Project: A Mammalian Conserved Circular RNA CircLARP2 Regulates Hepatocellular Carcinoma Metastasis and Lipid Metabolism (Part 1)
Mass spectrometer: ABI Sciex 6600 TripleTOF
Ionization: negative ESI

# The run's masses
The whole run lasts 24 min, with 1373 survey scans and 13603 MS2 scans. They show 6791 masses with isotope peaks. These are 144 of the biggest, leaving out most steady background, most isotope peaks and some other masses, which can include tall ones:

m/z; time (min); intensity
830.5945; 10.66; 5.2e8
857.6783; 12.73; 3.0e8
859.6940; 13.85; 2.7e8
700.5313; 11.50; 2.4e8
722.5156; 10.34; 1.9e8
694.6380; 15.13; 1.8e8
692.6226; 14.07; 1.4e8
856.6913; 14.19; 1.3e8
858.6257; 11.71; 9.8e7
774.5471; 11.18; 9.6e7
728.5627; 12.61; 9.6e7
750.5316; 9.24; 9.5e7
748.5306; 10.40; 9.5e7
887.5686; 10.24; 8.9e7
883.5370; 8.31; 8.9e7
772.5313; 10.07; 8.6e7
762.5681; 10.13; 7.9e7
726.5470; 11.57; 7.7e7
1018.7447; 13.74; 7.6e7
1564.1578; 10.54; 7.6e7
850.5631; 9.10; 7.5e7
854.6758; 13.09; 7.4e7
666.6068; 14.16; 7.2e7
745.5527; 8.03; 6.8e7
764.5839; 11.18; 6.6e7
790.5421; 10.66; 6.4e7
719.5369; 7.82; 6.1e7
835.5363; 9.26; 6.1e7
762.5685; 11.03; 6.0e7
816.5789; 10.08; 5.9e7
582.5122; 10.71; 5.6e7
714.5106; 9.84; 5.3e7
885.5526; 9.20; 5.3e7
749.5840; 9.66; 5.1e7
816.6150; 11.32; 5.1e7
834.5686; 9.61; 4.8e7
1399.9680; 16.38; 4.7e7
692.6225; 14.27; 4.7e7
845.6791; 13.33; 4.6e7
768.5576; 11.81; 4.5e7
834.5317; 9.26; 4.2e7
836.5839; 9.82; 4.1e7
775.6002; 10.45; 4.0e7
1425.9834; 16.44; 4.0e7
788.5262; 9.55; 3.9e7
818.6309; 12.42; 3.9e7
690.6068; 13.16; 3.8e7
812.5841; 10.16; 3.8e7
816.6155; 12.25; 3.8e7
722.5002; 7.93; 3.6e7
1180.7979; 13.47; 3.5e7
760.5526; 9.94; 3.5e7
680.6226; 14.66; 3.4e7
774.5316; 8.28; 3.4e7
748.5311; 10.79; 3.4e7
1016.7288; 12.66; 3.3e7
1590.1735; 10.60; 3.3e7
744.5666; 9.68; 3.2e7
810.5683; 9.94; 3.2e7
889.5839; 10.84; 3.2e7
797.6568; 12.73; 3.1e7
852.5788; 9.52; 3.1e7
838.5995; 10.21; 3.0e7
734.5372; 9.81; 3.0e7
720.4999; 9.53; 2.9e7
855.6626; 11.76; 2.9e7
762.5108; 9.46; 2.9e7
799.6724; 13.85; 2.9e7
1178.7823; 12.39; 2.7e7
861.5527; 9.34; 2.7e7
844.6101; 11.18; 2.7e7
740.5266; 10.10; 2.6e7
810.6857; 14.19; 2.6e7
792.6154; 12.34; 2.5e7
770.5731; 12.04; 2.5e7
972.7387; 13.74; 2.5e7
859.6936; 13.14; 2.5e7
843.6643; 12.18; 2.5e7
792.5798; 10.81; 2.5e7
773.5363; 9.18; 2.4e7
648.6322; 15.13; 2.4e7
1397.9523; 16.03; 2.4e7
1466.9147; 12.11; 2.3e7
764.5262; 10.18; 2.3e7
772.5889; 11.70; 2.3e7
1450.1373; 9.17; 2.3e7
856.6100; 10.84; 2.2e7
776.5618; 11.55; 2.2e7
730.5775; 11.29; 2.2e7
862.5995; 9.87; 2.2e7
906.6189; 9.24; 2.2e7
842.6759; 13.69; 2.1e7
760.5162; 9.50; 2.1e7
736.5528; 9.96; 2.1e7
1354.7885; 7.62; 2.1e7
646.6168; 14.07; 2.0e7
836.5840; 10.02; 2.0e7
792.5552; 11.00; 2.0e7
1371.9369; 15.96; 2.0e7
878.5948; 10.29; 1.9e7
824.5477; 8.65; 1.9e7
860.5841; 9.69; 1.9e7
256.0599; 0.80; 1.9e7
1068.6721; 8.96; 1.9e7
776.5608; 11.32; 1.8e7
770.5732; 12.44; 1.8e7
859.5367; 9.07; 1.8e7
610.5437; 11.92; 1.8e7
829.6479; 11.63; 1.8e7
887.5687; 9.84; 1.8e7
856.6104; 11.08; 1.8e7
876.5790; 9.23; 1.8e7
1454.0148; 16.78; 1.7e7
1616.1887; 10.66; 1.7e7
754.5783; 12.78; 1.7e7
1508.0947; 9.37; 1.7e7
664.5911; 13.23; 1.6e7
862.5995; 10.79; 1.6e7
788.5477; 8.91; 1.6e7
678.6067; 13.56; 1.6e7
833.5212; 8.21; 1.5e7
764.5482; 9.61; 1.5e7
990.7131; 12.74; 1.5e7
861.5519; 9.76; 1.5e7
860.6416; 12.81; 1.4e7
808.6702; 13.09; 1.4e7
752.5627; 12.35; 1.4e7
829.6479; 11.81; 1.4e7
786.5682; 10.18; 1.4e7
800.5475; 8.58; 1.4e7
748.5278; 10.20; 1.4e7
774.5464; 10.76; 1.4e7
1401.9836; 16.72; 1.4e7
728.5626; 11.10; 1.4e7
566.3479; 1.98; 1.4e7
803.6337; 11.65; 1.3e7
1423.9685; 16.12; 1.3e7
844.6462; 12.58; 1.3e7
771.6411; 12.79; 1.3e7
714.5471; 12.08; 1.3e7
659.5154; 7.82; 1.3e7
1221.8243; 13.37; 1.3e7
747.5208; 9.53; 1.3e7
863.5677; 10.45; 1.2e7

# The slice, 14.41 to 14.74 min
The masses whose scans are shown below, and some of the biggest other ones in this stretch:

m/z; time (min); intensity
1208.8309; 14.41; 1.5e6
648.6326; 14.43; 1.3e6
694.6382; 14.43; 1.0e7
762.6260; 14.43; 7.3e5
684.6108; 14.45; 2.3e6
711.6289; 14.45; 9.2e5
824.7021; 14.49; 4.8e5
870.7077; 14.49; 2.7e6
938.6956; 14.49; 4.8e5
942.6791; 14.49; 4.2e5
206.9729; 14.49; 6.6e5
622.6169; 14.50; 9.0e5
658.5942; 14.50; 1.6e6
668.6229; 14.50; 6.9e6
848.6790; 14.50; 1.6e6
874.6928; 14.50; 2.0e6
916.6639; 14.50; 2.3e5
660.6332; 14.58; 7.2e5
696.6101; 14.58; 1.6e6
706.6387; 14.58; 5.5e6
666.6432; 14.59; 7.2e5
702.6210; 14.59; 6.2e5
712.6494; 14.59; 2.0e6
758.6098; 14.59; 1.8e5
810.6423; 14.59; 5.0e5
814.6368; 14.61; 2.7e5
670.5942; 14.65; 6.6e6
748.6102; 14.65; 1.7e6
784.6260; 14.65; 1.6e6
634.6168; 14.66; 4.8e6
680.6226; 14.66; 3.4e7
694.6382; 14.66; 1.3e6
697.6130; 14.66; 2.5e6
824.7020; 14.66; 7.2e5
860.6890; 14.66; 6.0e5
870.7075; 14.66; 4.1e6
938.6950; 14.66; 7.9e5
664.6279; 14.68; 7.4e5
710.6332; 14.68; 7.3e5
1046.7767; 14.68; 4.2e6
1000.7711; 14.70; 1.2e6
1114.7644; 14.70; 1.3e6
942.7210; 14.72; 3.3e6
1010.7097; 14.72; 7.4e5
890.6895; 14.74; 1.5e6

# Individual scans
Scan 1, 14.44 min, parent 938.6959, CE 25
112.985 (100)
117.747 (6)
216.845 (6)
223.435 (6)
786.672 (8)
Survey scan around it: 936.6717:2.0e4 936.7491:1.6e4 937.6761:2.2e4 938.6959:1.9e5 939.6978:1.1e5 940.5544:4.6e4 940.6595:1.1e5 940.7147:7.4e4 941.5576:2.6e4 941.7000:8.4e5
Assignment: Tentative composition C51H97NNaO12-. This ion alone may not settle the call.

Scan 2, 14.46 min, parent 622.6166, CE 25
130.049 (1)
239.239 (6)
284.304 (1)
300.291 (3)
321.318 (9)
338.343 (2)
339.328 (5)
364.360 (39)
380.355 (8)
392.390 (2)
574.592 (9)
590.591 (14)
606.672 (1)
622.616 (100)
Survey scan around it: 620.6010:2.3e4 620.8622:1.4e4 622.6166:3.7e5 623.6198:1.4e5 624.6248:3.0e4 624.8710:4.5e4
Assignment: The ion is C40H80NO3-. Confidence 1.00.
Peak formulas, by exact mass:
- m/z 239.239 C16H31O-
- m/z 321.318 C22H41O-
- m/z 338.343 C22H44NO-
- m/z 339.328 C22H43O2-
- m/z 364.360 C24H46NO-
- m/z 380.355 C24H46NO2-
- m/z 590.591 C39H76NO2- (loss of CH4O)
- m/z 622.616 C40H80NO3- precursor

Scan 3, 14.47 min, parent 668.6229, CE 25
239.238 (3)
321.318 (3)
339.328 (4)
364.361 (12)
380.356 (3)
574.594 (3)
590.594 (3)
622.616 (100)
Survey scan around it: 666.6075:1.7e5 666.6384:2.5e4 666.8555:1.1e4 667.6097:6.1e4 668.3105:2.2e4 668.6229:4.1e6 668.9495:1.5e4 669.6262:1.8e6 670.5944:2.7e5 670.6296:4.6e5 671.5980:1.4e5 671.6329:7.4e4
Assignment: Elutes with scan 2, and the two masses fit one molecule, C40H81NO3, as [M-H]- there and [M+HCOO]- here. That would make the ion C41H82NO5-.
Peak formulas, by exact mass:
- m/z 622.616 C40H80NO3- (loss of CH2O2)

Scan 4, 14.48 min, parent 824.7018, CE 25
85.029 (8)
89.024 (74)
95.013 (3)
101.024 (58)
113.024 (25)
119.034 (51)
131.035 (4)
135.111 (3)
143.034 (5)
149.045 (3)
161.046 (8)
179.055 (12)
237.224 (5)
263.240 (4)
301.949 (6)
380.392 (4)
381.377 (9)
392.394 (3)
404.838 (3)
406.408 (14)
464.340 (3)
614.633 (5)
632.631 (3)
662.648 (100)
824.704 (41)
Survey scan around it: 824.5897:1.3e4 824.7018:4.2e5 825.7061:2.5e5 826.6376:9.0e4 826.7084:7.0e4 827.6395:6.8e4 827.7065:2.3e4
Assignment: Ion C49H94NO8-, likely [M-H]- of C49H95NO8; structure open. Confidence 0.99. Class: Sphingolipids.
Peak formulas, by exact mass:
- m/z 85.029 C4H5O2-
- m/z 113.024 C5H5O3-
- m/z 119.034 C4H7O4-
- m/z 161.046 C6H9O5-
- m/z 237.224 C16H29O-
- m/z 662.648 C43H84NO3- (loss of C6H10O5)
- m/z 824.704 C49H94NO8- precursor

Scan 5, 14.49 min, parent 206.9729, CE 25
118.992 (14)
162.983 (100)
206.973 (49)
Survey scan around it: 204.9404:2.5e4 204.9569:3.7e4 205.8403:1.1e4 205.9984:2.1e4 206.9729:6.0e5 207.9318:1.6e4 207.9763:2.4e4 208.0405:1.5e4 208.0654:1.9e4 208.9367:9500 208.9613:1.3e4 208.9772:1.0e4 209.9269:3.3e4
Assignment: Reads as inorganic or metal-containing ion. Confidence 0.80.

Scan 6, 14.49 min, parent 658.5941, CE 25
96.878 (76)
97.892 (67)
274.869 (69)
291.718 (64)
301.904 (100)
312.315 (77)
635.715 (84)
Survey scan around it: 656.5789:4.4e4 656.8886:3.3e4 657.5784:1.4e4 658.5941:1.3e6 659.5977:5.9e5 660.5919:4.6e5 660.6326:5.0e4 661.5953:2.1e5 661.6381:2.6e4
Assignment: Elutes with scan 2, and the two masses fit one molecule, C40H81NO3, as [M-H]- there and [M+Cl]- here. Without that clue: Reads as inorganic or metal-containing ion. Confidence 0.65.

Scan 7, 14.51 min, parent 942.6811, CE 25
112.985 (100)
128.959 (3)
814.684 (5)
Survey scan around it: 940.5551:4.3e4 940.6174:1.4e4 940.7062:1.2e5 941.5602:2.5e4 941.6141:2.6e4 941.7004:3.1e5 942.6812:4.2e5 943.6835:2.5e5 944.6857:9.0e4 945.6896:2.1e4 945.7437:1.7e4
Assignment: Tentative composition C50H98NNaO11P-. This ion alone may not settle the call.

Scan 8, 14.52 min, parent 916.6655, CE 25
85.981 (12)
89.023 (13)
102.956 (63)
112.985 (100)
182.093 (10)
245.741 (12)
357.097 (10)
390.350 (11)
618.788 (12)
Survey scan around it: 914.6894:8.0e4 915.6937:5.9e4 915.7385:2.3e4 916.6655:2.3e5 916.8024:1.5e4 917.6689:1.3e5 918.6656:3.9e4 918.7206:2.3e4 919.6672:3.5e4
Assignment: Tentative composition C48H96NNaO11P-. This ion alone may not settle the call.

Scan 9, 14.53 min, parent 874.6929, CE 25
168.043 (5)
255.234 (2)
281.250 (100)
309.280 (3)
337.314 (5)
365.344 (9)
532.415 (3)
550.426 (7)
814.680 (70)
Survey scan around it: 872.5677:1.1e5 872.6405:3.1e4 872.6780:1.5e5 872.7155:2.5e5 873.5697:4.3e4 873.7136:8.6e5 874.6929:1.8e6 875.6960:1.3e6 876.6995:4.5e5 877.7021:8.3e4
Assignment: Tentatively the lipid PC O-40:1 (C48H96NO7P, [M+HCOO]-). Confidence 0.67.
Peak formulas, by exact mass:
- m/z 168.043 C4H11NO4P-
- m/z 281.250 C18H33O2-
- m/z 365.344 C24H45O2-
- m/z 550.426 C29H61NO6P-

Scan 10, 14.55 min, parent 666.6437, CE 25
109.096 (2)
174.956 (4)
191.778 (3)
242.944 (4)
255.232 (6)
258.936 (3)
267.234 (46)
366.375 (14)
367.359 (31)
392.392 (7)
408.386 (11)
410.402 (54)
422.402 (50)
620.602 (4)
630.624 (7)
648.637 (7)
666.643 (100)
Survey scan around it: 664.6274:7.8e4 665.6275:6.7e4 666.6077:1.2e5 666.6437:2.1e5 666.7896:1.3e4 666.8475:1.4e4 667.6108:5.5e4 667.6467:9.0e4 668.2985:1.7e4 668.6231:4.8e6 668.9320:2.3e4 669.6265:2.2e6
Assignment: The ion is C42H84NO4-. Confidence 0.99. Class: Sphingolipids.
Peak formulas, by exact mass:
- m/z 267.234 C17H31O2-
- m/z 366.375 C24H48NO-
- m/z 367.359 C24H47O2-
- m/z 408.386 C26H50NO2-
- m/z 410.402 C26H52NO2-
- m/z 422.402 C27H52NO2-
- m/z 620.602 C40H78NO3- (loss of C2H6O)
- m/z 666.643 C42H84NO4- precursor

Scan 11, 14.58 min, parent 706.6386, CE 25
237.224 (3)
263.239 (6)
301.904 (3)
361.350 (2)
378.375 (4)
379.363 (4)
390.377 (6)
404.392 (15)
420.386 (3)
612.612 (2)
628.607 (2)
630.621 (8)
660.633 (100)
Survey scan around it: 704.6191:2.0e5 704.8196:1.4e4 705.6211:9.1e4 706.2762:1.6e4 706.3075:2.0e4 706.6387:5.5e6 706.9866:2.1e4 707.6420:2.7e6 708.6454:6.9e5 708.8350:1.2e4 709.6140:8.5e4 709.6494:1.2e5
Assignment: The ion is C44H84NO5-. Confidence 1.00. Class: Sphingolipids.
Peak formulas, by exact mass:
- m/z 263.239 C18H31O-
- m/z 404.392 C27H50NO-
- m/z 630.621 C42H80NO2- (loss of C2H4O3)
- m/z 660.633 C43H82NO3- (loss of CH2O2)

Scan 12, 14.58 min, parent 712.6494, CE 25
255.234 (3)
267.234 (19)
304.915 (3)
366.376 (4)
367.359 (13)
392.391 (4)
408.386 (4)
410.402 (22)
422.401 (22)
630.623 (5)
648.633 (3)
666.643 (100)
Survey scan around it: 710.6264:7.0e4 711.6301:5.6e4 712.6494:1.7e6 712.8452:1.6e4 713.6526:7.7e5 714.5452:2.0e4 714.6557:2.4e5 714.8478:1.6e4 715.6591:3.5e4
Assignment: Elutes with scan 10, and together they fit one molecule, C42H85NO4, as [M-H]- there and [M+HCOO]- here. That would make the ion C43H86NO6-.
Peak formulas, by exact mass:
- m/z 267.234 C17H31O2-
- m/z 366.376 C24H48NO-
- m/z 367.359 C24H47O2-
- m/z 408.386 C26H50NO2-
- m/z 410.402 C26H52NO2-
- m/z 422.401 C27H52NO2-
- m/z 666.643 C42H84NO4- (loss of CH2O2)

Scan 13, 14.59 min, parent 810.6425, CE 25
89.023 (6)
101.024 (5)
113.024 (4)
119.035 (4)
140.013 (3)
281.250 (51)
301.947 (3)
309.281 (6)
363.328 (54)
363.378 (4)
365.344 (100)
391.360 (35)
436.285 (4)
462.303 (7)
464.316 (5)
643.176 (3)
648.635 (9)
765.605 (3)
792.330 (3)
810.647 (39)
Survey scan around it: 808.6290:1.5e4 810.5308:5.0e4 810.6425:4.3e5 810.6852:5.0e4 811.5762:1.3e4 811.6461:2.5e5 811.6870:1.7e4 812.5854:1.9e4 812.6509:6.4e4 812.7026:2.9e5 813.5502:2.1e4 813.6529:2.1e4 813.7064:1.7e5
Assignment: Ion C47H89NO7P-, likely [M-H]- of C47H90NO7P; structure open. Confidence 0.94. Class: Glycerophospholipids.
Peak formulas, by exact mass:
- m/z 101.024 C4H5O3-
- m/z 281.250 C18H33O2-
- m/z 309.281 C20H37O2-
- m/z 363.328 C24H43O2-
- m/z 365.344 C24H45O2-
- m/z 391.360 C26H47O2-
- m/z 436.285 C21H43NO6P-
- m/z 464.316 C23H47NO6P-
- m/z 810.647 C47H89NO7P- precursor

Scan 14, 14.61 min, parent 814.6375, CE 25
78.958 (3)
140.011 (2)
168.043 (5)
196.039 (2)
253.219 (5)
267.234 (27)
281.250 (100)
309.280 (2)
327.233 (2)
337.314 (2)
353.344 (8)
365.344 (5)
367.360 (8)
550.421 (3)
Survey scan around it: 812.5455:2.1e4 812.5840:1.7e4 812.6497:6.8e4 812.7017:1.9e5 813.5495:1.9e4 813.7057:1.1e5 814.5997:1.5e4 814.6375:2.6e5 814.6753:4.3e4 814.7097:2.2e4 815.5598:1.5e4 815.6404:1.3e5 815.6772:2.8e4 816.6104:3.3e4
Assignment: Level 3: PE 41:1 | C46H90NO8P | [M-H]-.
Peak formulas, by exact mass:
- m/z 168.043 C4H11NO4P-
- m/z 253.219 C16H29O2-
- m/z 267.234 C17H31O2-
- m/z 281.250 C18H33O2-
- m/z 353.344 C23H45O2-
- m/z 365.344 C24H45O2-
- m/z 367.360 C24H47O2-

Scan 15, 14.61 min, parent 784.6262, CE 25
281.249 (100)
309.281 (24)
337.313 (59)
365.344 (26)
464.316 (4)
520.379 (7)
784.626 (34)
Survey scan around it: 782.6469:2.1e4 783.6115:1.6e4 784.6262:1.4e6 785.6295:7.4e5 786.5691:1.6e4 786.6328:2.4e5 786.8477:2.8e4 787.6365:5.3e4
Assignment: The ion is C45H87NO7P-. Confidence 1.00. Class: Glycerophospholipids.
Peak formulas, by exact mass:
- m/z 281.249 C18H33O2-
- m/z 309.281 C20H37O2-
- m/z 337.313 C22H41O2-
- m/z 365.344 C24H45O2-
- m/z 520.379 C27H55NO6P-
- m/z 784.626 C45H87NO7P- precursor

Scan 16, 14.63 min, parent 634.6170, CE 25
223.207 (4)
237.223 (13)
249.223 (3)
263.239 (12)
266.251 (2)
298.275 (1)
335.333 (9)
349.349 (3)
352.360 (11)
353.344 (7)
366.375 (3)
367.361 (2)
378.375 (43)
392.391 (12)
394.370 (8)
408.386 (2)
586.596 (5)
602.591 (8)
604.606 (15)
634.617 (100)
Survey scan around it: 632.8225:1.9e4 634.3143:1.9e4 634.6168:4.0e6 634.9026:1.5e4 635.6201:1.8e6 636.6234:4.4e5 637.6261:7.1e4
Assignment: The ion is C41H80NO3-. Confidence 1.00. Class: Sphingolipids.
Peak formulas, by exact mass:
- m/z 223.207 C15H27O-
- m/z 237.223 C16H29O-
- m/z 249.223 C17H29O-
- m/z 263.239 C18H31O-
- m/z 266.251 C17H32NO-
- m/z 335.333 C23H43O-
- m/z 349.349 C24H45O-
- m/z 352.360 C23H46NO-
- m/z 353.344 C23H45O2-
- m/z 366.375 C24H48NO-
- m/z 378.375 C25H48NO-
- m/z 392.391 C26H50NO-
- m/z 394.370 C25H48NO2-
- m/z 408.386 C26H50NO2-
- m/z 586.596 C40H76NO- (loss of CH4O2)
- m/z 602.591 C40H76NO2- (loss of CH4O)
- m/z 604.606 C40H78NO2- (loss of CH2O)
- m/z 634.617 C41H80NO3- precursor

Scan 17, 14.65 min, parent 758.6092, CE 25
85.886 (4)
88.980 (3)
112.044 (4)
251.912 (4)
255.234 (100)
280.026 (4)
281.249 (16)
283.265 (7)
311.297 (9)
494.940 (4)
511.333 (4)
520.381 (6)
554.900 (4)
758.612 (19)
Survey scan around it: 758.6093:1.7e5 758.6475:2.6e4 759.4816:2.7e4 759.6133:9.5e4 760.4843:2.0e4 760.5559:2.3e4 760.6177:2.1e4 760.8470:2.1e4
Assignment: The ion is C43H85NO7P-. Confidence 0.92. Class: Glycerophospholipids.
Peak formulas, by exact mass:
- m/z 255.234 C16H31O2-
- m/z 281.249 C18H33O2-
- m/z 283.265 C18H35O2-
- m/z 311.297 C20H39O2-
- m/z 758.612 C43H85NO7P- precursor

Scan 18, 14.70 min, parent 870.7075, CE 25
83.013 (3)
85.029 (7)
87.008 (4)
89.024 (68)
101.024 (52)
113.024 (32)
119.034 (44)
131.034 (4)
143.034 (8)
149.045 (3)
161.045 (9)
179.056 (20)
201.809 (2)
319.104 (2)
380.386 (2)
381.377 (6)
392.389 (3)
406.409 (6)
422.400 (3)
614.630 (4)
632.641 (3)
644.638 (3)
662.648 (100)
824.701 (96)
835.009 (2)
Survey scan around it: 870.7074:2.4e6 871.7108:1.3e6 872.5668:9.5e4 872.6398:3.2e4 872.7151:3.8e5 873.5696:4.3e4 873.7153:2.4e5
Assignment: The ion is C50H96NO10-. Confidence 0.99. Class: Sphingolipids.
Peak formulas, by exact mass:
- m/z 85.029 C4H5O2-
- m/z 113.024 C5H5O3-
- m/z 143.034 C6H7O4-
- m/z 161.045 C6H9O5-
- m/z 179.056 C6H11O6-
- m/z 662.648 C43H84NO3-
- m/z 824.701 C49H94NO8- (loss of CH2O2)

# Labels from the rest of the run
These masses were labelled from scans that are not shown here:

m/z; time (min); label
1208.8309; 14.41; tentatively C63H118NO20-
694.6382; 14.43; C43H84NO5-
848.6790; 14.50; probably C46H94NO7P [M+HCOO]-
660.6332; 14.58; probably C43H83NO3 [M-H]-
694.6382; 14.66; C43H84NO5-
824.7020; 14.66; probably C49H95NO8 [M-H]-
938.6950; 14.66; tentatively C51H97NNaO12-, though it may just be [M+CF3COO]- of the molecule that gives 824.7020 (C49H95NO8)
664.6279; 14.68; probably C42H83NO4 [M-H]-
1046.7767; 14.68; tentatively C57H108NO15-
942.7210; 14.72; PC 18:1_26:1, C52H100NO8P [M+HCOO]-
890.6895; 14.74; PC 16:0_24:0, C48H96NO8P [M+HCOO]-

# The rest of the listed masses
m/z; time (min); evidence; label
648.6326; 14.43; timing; probably [M-H]- of the molecule that gives 694.6382 (C42H83NO3)
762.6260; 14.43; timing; probably [M+HCOO+HCOONa]- of the molecule that gives 694.6382 (C42H83NO3)
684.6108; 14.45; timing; probably [M+Cl]- of the molecule that gives 694.6382 (C42H83NO3)
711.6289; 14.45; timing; probably [M+NO3]- of the molecule that gives 694.6382 (C42H83NO3)
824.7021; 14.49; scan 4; probably C49H95NO8 [M-H]-
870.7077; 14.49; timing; probably [M+HCOO]- of the molecule that gives 824.7021 (C49H95NO8)
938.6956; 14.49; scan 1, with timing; tentatively C51H97NNaO12-, though it may just be [M+CF3COO]- of the molecule that gives 824.7021 (C49H95NO8)
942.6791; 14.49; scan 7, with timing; probably [M+HCOO+HCOONa]- of the molecule that gives 874.6928 (tentatively PC O-40:1)
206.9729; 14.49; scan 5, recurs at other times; probably an inorganic or metal-containing ion (perhaps background, or a peak's tail)
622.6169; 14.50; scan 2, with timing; probably [M-H]- of the molecule that gives 668.6229 (C40H81NO3)
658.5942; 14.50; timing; probably [M+Cl]- of the molecule that gives 668.6229 (C40H81NO3)
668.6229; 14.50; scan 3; C41H82NO5-, which with 622.6169 and 658.5942 fits [M+HCOO]- of C40H81NO3
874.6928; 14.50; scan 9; tentatively PC O-40:1, C48H96NO7P [M+HCOO]-
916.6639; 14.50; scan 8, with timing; probably [M+HCOO+HCOONa]- of the molecule that gives 848.6790 (C46H94NO7P)
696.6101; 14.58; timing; probably [M+Cl]- of the molecule that gives 660.6332 (C43H83NO3)
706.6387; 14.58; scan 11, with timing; probably [M+HCOO]- of the molecule that gives 660.6332 (C43H83NO3)
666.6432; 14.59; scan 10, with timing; probably [M-H]- of the molecule that gives 712.6494 (C42H85NO4)
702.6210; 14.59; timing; probably [M+Cl]- of the molecule that gives 712.6494 (C42H85NO4)
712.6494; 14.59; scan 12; C43H86NO6-, which with 666.6432 and 702.6210 fits [M+HCOO]- of C42H85NO4
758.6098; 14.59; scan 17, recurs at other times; C43H85NO7P- (perhaps background, or a peak's tail)
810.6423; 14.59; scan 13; probably C47H90NO7P [M-H]-
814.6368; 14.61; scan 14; PE 41:1, C46H90NO8P [M-H]-
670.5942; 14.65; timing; probably [M+Cl]- of the molecule that gives 634.6168 (C41H81NO3)
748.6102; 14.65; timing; probably [M+CF3COO]- of the molecule that gives 634.6168 (C41H81NO3)
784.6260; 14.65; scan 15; C45H87NO7P-
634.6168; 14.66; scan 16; C41H80NO3-, which with 680.6226, 670.5942, 697.6130 and 748.6102 fits [M-H]- of C41H81NO3
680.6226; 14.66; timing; probably [M+HCOO]- of the molecule that gives 634.6168 (C41H81NO3)
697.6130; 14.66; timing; probably [M+NO3]- of the molecule that gives 634.6168 (C41H81NO3)
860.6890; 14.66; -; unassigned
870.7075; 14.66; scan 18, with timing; probably [M+HCOO]- of the molecule that gives 824.7020 (C49H95NO8)
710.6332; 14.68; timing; probably [M+HCOO]- of the molecule that gives 664.6279 (C42H83NO4)
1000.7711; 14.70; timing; probably [M-H]- of the molecule that gives 1046.7767 (tentatively C56H107NO13)
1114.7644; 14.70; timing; probably [M+HCOO+HCOONa]- of the molecule that gives 1046.7767 (tentatively C56H107NO13)
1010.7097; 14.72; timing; probably [M+HCOO+HCOONa]- of the molecule that gives 942.7210 (PC 18:1_26:1)

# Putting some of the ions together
- At 14.43 min, 5 masses probably come from one molecule, C42H83NO3: 694.6382 [M+HCOO]-, 648.6326 [M-H]-, 684.6108 [M+Cl]-, 711.6289 [M+NO3]- and 762.6260 [M+HCOO+HCOONa]-.
- At 14.49 min, 2 masses probably come from one molecule, C49H95NO8: 824.7021 [M-H]- and 870.7077 [M+HCOO]-.
- At 14.50 min, 2 masses probably come from one molecule, tentatively PC O-40:1 (C48H96NO7P): 874.6928 [M+HCOO]- and 942.6791 [M+HCOO+HCOONa]-.
- At 14.50 min, 2 masses probably come from one molecule, C46H94NO7P: 848.6790 [M+HCOO]- and 916.6639 [M+HCOO+HCOONa]-.
- At 14.50 min, 3 masses probably come from one molecule, C40H81NO3: 668.6229 [M+HCOO]-, 622.6169 [M-H]- and 658.5942 [M+Cl]-.
- At 14.58 min, 3 masses probably come from one molecule, C43H83NO3: 660.6332 [M-H]-, 706.6387 [M+HCOO]- and 696.6101 [M+Cl]-.
- At 14.59 min, 3 masses probably come from one molecule, C42H85NO4: 712.6494 [M+HCOO]-, 666.6432 [M-H]- and 702.6210 [M+Cl]-.
- At 14.66 min, 2 masses probably come from one molecule, C49H95NO8: 824.7020 [M-H]- and 870.7075 [M+HCOO]-.
- At 14.66 min, 5 masses probably come from one molecule, C41H81NO3: 634.6168 [M-H]-, 680.6226 [M+HCOO]-, 670.5942 [M+Cl]-, 697.6130 [M+NO3]- and 748.6102 [M+CF3COO]-.
- At 14.68 min, 2 masses probably come from one molecule, C42H83NO4: 664.6279 [M-H]- and 710.6332 [M+HCOO]-.
- At 14.68 min, 3 masses probably come from one molecule, C56H107NO13: 1046.7767 [M+HCOO]-, 1000.7711 [M-H]- and 1114.7644 [M+HCOO+HCOONa]-.
- At 14.72 min, 2 masses probably come from one molecule, PC 18:1_26:1 (C52H100NO8P): 942.7210 [M+HCOO]- and 1010.7097 [M+HCOO+HCOONa]-.